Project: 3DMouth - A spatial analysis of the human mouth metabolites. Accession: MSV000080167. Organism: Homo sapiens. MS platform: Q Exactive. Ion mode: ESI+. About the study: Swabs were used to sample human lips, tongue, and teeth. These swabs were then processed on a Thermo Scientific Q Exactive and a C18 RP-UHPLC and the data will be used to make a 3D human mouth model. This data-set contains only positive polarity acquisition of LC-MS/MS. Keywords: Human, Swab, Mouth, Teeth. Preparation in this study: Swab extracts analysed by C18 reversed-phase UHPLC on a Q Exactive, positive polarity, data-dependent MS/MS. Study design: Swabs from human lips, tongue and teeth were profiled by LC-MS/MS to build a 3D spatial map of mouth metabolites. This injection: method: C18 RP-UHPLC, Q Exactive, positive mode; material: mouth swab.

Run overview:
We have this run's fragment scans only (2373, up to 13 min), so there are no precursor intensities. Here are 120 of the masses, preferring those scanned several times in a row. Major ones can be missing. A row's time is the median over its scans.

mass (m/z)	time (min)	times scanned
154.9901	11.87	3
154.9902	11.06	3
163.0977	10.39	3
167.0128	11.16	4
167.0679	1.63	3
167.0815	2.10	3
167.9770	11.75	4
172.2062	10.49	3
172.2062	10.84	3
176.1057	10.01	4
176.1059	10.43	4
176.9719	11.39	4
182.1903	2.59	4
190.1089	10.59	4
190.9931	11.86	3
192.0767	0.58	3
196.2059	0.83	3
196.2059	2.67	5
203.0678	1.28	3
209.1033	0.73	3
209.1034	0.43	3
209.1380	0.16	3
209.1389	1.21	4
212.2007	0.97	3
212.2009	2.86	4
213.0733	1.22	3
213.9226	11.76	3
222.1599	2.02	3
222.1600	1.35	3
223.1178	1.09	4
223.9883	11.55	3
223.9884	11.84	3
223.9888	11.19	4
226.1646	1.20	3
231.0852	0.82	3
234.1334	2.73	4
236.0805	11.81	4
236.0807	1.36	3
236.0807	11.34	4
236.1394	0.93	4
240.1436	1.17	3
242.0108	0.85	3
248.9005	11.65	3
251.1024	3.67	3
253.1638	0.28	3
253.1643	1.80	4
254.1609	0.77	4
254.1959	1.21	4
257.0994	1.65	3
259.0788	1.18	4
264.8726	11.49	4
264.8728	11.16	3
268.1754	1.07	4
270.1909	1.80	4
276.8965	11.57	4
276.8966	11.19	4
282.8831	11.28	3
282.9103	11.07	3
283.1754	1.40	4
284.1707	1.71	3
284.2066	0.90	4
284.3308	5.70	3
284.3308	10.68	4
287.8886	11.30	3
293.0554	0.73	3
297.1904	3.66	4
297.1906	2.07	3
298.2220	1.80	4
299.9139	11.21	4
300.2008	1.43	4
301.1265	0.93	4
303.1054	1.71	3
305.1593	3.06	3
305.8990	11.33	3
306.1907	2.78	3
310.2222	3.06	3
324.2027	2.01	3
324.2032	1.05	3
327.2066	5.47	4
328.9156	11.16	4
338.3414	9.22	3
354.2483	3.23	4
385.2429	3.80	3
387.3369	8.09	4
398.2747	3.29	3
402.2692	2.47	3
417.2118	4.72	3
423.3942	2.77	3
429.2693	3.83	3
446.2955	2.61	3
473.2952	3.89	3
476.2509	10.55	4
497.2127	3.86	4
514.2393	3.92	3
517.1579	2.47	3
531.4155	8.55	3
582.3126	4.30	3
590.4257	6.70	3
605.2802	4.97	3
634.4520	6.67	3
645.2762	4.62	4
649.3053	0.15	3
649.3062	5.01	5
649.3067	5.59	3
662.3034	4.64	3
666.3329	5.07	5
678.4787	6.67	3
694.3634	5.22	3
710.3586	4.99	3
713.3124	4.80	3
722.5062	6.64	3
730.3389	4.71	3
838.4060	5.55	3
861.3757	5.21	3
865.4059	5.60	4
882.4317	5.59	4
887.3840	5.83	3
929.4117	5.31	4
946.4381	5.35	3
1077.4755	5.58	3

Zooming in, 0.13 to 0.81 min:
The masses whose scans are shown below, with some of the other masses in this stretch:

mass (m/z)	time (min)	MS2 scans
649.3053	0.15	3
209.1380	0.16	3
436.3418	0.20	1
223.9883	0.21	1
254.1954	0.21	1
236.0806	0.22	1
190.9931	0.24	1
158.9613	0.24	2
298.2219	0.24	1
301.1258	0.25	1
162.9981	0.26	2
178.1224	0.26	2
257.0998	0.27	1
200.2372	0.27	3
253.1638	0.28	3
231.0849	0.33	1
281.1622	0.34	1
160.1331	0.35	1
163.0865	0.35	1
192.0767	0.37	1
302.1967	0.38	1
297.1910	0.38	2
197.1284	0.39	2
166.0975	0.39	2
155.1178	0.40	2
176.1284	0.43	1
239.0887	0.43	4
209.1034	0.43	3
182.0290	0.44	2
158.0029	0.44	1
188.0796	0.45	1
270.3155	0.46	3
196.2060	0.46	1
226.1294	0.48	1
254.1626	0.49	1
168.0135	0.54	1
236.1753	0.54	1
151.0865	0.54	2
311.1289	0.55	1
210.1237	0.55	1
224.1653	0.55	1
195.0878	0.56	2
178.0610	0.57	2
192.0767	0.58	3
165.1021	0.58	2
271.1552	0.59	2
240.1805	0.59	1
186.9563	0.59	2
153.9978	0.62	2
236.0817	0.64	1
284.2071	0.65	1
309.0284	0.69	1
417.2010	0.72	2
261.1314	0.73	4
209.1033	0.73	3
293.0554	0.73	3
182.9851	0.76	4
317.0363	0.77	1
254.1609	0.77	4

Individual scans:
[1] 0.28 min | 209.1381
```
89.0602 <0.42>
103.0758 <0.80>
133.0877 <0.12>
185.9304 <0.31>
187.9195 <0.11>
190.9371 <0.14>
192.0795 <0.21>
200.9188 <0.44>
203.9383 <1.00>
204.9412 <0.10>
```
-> Composition C9H21O5+; not identified further. Much of the strong signal is not assigned to this ion.

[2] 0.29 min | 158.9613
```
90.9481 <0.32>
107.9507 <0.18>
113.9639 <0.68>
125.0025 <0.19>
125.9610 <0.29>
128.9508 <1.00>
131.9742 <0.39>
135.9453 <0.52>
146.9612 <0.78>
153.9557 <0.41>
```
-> Likely salt cluster ion. Confidence 0.80.

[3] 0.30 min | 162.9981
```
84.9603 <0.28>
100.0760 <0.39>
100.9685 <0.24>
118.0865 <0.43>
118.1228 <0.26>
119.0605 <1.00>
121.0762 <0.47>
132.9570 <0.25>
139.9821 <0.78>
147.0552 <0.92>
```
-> Likely inorganic or metal-containing ion. A better scan would help confirm this. Confidence 0.78.

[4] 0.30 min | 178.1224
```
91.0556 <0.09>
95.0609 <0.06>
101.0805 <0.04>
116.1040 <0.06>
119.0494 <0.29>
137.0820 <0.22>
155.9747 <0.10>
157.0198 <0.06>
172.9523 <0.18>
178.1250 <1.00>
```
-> Tentative composition C11H16NO+. A better scan would help confirm this.

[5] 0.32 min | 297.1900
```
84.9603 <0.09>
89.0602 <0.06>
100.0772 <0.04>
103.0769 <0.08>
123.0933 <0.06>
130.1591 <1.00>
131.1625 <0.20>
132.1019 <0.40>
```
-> Composition C13H29O7+; not identified further. A better scan would help confirm this. Much of the strong signal is not assigned to this ion.

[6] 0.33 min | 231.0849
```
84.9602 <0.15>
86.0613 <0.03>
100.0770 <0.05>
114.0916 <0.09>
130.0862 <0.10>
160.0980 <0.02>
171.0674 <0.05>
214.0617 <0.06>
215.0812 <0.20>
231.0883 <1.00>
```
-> Tentative composition C9H12N4NaO2+. Another ion of the same compound would help confirm this.

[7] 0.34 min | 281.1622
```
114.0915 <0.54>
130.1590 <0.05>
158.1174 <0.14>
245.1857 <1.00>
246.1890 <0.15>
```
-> Neutral losses: HCl to 245.1857. By mass alone: 130.1590 C8H20N+.

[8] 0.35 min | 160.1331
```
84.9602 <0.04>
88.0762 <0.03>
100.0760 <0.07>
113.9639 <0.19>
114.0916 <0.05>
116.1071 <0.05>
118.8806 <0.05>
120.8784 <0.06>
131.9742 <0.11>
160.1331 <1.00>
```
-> Composition C8H18NO2+; not identified further.

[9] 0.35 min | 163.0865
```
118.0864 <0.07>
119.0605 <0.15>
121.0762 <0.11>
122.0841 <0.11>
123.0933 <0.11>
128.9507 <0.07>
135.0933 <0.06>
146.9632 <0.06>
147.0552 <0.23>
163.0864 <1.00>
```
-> Ion C9H11N2O+, likely [M+H]+ of C9H10N2O; structure open. Confidence 0.87.
Fragment ions:
  119.0605: C7H7N2+ (loss of C2H4O)
  121.0762: C7H9N2+ (loss of C2H2O)
  135.0933: C8H11N2+ (loss of CO)
  147.0552: C8H7N2O+ (loss of CH4)
  163.0864: precursor

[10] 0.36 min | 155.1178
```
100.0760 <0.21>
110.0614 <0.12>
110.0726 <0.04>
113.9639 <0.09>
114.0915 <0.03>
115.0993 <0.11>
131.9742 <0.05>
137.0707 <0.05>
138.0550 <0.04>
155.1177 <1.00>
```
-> Ion C8H15N2O+, likely [M+H]+ of C8H14N2O; structure open. Confidence 0.85.
Fragment ions:
  100.0760: C5H10NO+ (loss of C3H5N)
  110.0614: C6H8NO+ (loss of C2H7N)
  114.0915: C6H12NO+ (loss of C2H3N)
  155.1177: precursor

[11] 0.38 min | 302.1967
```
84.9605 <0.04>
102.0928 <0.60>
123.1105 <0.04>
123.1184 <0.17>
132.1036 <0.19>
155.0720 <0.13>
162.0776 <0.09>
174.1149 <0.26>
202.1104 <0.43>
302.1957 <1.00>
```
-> Ion C15H28NO5+, likely [M+H]+ of C15H27NO5; structure open. Confidence 0.77.
Possible structures for C15H27NO5 [M+H]+ (probability):
  CC1(C)CC(O)CC(C)(C)N1CCOC(=O)CCC(=O)O: 52%
  other: 48%
Fragment ions:
  102.0928: C5H12NO+
  123.1184: C9H15+
  132.1036: C6H14NO2+
  162.0776: C6H12NO4+
  174.1149: C8H16NO3+
  202.1104: C9H16NO4+
  302.1957: precursor

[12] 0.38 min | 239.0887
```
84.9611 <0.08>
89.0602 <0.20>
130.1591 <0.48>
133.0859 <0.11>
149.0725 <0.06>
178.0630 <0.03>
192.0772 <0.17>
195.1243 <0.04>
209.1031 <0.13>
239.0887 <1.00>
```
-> Likely inorganic or metal-containing ion. A better scan would help confirm this. Confidence 0.78.

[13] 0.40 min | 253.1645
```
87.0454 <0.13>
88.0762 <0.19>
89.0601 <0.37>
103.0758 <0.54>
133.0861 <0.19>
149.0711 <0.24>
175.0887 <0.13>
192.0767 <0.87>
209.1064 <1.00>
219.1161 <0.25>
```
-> Ion C11H25O6+, likely [M+H]+ of C11H24O6; structure open. Much of the strong signal is not assigned to this ion.

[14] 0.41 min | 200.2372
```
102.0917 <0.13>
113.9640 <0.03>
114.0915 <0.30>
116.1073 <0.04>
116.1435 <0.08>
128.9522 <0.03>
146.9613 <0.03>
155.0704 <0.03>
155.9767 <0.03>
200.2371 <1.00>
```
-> Tentative composition C13H30N+. A better scan would help confirm this.

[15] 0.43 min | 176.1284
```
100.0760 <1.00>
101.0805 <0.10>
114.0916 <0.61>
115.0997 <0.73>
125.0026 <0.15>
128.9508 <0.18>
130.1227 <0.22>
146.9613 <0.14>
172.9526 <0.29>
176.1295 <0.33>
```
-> Ion C8H18NO3+, likely [M+H]+ of C8H17NO3; structure open. Confidence 0.81.
Fragment ions:
  100.0760: C5H10NO+ (loss of C3H8O2)
  114.0916: C6H12NO+ (loss of C2H6O2)
  130.1227: C7H16NO+ (loss of CH2O2)
  176.1295: precursor

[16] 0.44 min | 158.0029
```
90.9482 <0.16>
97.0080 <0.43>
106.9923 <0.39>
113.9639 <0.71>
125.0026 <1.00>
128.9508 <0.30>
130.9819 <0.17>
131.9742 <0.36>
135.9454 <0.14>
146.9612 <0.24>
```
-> Likely inorganic or metal-containing ion. Confidence 0.80.

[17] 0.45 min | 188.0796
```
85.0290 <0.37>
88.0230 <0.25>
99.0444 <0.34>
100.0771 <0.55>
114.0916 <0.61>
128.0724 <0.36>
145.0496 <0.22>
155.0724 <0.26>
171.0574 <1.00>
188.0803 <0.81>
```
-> Tentative composition C8H11N3NaO+. Another ion of the same compound would help confirm this.

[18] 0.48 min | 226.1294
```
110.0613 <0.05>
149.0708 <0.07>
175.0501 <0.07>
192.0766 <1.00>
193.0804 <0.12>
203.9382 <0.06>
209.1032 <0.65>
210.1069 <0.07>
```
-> Tentative composition C9H16N5O2+. Much of the strong signal is not assigned to this ion.

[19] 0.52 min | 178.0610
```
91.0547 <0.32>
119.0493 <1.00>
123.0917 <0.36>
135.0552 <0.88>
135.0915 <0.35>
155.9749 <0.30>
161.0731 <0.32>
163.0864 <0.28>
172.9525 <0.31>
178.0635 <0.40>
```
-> Composition C8H8N3O2+; not identified further.

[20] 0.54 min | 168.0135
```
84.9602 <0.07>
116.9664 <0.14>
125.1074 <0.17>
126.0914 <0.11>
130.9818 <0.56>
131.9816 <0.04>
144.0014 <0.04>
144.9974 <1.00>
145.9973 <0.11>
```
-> Likely inorganic or metal-containing ion. A better scan would help confirm this. Confidence 0.73.

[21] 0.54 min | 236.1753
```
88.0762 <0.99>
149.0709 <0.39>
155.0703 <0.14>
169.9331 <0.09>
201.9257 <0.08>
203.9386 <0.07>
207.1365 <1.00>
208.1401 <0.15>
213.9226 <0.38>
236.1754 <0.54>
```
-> By mass alone: 88.0762 C4H10NO+. Formula candidates: C13H22N3O+ 0.12.

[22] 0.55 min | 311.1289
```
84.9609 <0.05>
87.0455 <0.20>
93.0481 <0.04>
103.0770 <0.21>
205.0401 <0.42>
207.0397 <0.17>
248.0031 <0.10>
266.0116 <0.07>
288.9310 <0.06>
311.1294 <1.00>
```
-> By mass alone: 103.0770 C5H11O2+, 87.0455 C4H7O2+.

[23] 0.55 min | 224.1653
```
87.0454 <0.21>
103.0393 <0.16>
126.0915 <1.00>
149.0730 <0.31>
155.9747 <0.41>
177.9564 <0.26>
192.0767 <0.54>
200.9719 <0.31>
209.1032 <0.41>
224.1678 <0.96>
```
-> Tentative composition C13H22NO2+.

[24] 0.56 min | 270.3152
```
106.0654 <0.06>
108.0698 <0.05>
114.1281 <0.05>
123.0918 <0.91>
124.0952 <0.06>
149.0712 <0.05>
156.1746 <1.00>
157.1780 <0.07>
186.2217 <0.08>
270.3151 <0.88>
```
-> Tentative composition C18H40N+. Confidence 0.60.
Possible structures for C18H40N [M]+ (probability):
  dihexyl(dipropyl)azanium, CCCCCC[N+](CCC)(CCC)CCCCCC: 27%
  other: 73%
Fragment ions:
  114.1281: C7H16N+
  156.1746: C10H22N+
  186.2217: C12H28N+ (loss of C6H12)
  270.3151: precursor

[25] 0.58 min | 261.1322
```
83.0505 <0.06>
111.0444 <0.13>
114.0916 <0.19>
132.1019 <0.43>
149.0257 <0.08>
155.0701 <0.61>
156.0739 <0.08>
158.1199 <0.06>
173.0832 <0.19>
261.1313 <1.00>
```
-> By mass alone: 158.1199 C8H16NO2+.

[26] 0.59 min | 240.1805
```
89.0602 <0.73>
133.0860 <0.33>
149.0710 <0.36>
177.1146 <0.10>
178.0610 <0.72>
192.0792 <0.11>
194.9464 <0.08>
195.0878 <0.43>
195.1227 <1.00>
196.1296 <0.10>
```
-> Ion C10H26NO5+, likely [M+NH4]+ of C10H22O5; structure open.

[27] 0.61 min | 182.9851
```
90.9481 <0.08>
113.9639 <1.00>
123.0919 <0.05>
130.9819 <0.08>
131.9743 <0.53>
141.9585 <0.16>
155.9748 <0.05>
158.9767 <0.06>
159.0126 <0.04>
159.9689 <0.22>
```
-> Likely inorganic or metal-containing ion. Confidence 0.80.

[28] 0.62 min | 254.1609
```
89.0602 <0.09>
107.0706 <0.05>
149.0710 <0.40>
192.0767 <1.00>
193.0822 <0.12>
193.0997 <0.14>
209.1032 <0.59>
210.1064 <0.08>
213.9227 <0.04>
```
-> Neutral losses: C2H7N to 209.1032. By mass alone: 89.0602 C4H9O2+.

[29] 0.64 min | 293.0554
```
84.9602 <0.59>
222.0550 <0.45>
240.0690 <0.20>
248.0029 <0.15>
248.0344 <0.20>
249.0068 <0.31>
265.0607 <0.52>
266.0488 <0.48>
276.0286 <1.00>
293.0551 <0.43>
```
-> Probably not a sample metabolite as such: iron adduct ion, FeC10H18N2O3Na+. Confidence 0.80.

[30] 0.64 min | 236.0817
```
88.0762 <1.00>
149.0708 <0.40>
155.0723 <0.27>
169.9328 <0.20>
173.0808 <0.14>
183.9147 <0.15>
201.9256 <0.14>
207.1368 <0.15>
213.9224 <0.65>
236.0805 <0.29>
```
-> By mass alone: 88.0762 C4H10NO+.

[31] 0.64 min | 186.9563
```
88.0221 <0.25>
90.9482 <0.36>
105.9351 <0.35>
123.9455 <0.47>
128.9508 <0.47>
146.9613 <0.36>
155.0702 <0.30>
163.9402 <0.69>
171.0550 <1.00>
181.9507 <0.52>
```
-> Likely inorganic or metal-containing ion. Confidence 0.80.

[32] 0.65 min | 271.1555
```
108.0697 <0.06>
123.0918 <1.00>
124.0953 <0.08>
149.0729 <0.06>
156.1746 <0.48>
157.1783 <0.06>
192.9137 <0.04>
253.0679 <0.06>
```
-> Tentative composition C15H19N4O+. Confidence 0.54.
Possible structures for C15H18N4O [M+H]+ (probability):
  1,3-bis(5-amino-2-methylphenyl)urea, Cc1ccc(N)cc1NC(=O)Nc1cc(N)ccc1C: 23%
  1,3-bis(3-amino-4-methylphenyl)urea, Cc1ccc(NC(=O)Nc2ccc(C)c(N)c2)cc1N: 7%
  other: 70%
Fragment ions:
  123.0918: C7H11N2+
  149.0729: C8H9N2O+

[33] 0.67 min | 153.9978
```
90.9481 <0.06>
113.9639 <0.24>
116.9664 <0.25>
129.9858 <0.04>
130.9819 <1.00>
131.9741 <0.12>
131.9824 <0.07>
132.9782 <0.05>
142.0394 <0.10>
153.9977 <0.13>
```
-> Likely inorganic or metal-containing ion. Confidence 0.80.

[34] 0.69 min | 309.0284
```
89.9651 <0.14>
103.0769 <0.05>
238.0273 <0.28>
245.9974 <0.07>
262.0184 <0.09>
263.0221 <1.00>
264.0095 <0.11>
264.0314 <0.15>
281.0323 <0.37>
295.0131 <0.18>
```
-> Neutral losses: CO to 281.0323, CH2O2 to 263.0221.

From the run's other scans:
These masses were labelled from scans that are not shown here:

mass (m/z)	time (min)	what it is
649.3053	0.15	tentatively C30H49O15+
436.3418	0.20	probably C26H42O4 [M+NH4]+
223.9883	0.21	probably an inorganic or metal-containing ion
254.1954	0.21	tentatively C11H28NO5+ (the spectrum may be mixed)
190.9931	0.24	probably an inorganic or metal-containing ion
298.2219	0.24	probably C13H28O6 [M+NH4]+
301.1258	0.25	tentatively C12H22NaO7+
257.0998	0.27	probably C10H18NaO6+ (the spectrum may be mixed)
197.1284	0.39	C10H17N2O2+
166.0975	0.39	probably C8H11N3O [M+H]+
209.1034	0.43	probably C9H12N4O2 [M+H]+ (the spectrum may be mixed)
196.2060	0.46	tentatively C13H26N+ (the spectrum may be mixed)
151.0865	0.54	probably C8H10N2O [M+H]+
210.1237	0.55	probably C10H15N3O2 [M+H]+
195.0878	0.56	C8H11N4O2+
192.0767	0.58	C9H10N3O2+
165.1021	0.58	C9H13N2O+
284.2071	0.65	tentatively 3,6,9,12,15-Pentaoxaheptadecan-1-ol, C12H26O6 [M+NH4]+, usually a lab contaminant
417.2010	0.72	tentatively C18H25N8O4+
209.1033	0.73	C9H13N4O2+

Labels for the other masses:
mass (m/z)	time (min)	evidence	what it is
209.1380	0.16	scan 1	probably C9H21O5+ (the spectrum may be mixed)
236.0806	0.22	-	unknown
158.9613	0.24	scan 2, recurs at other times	probably a salt cluster ion (perhaps background, or a peak's tail)
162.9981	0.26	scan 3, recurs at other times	probably an inorganic or metal-containing ion (perhaps background, or a peak's tail)
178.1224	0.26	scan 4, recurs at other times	tentatively C11H16NO+ (perhaps background, or a peak's tail)
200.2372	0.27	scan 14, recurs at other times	tentatively C13H30N+ (perhaps background, or a peak's tail)
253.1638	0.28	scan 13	probably C11H24O6 [M+H]+ (the spectrum may be mixed)
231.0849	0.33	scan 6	tentatively C9H12N4NaO2+
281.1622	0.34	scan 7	unknown
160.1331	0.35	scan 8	probably C8H18NO2+
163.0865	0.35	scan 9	probably C9H10N2O [M+H]+
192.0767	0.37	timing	probably [M+H-NH3]+ of the molecule that gives 209.1034 (C9H12N4O2)
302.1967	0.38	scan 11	probably C15H27NO5 [M+H]+
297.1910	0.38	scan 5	probably C13H29O7+ (the spectrum may be mixed)
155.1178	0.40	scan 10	probably C8H14N2O [M+H]+
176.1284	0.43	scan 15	probably C8H17NO3 [M+H]+
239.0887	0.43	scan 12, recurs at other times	probably an inorganic or metal-containing ion (perhaps background, or a peak's tail)
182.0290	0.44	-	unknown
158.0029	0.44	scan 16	probably an inorganic or metal-containing ion
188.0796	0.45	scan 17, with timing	probably [M+Na]+ of the molecule that gives 166.0975 (C8H11N3O)
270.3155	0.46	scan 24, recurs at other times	tentatively C18H40N+ (perhaps background, or a peak's tail)
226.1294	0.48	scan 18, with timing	probably [M+NH4]+ of the molecule that gives 209.1034 (C9H12N4O2)
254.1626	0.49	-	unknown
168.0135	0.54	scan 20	probably an inorganic or metal-containing ion
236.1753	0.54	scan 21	unknown
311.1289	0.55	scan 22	unknown
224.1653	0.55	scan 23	tentatively C13H22NO2+
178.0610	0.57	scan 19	probably C8H8N3O2+
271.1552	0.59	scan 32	tentatively C15H19N4O+
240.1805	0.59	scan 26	probably C10H22O5 [M+NH4]+
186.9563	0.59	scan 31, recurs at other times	probably an inorganic or metal-containing ion (perhaps background, or a peak's tail)
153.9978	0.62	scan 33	probably an inorganic or metal-containing ion
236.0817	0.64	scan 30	unknown
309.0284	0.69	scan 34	unknown
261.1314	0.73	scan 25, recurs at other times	unknown (perhaps background, or a peak's tail)
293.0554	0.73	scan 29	probably an iron adduct ion
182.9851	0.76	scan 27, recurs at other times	probably an inorganic or metal-containing ion (perhaps background, or a peak's tail)
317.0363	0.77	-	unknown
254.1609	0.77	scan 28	unknown

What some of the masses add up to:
- At 0.39 min, 2 masses probably come from one molecule, C8H11N3O: 166.0975 [M+H]+ and 188.0796 [M+Na]+.
- At 0.43 min, 3 masses probably come from one molecule, C9H12N4O2: 209.1034 [M+H]+, 226.1294 [M+NH4]+ and 192.0767 [M+H-NH3]+.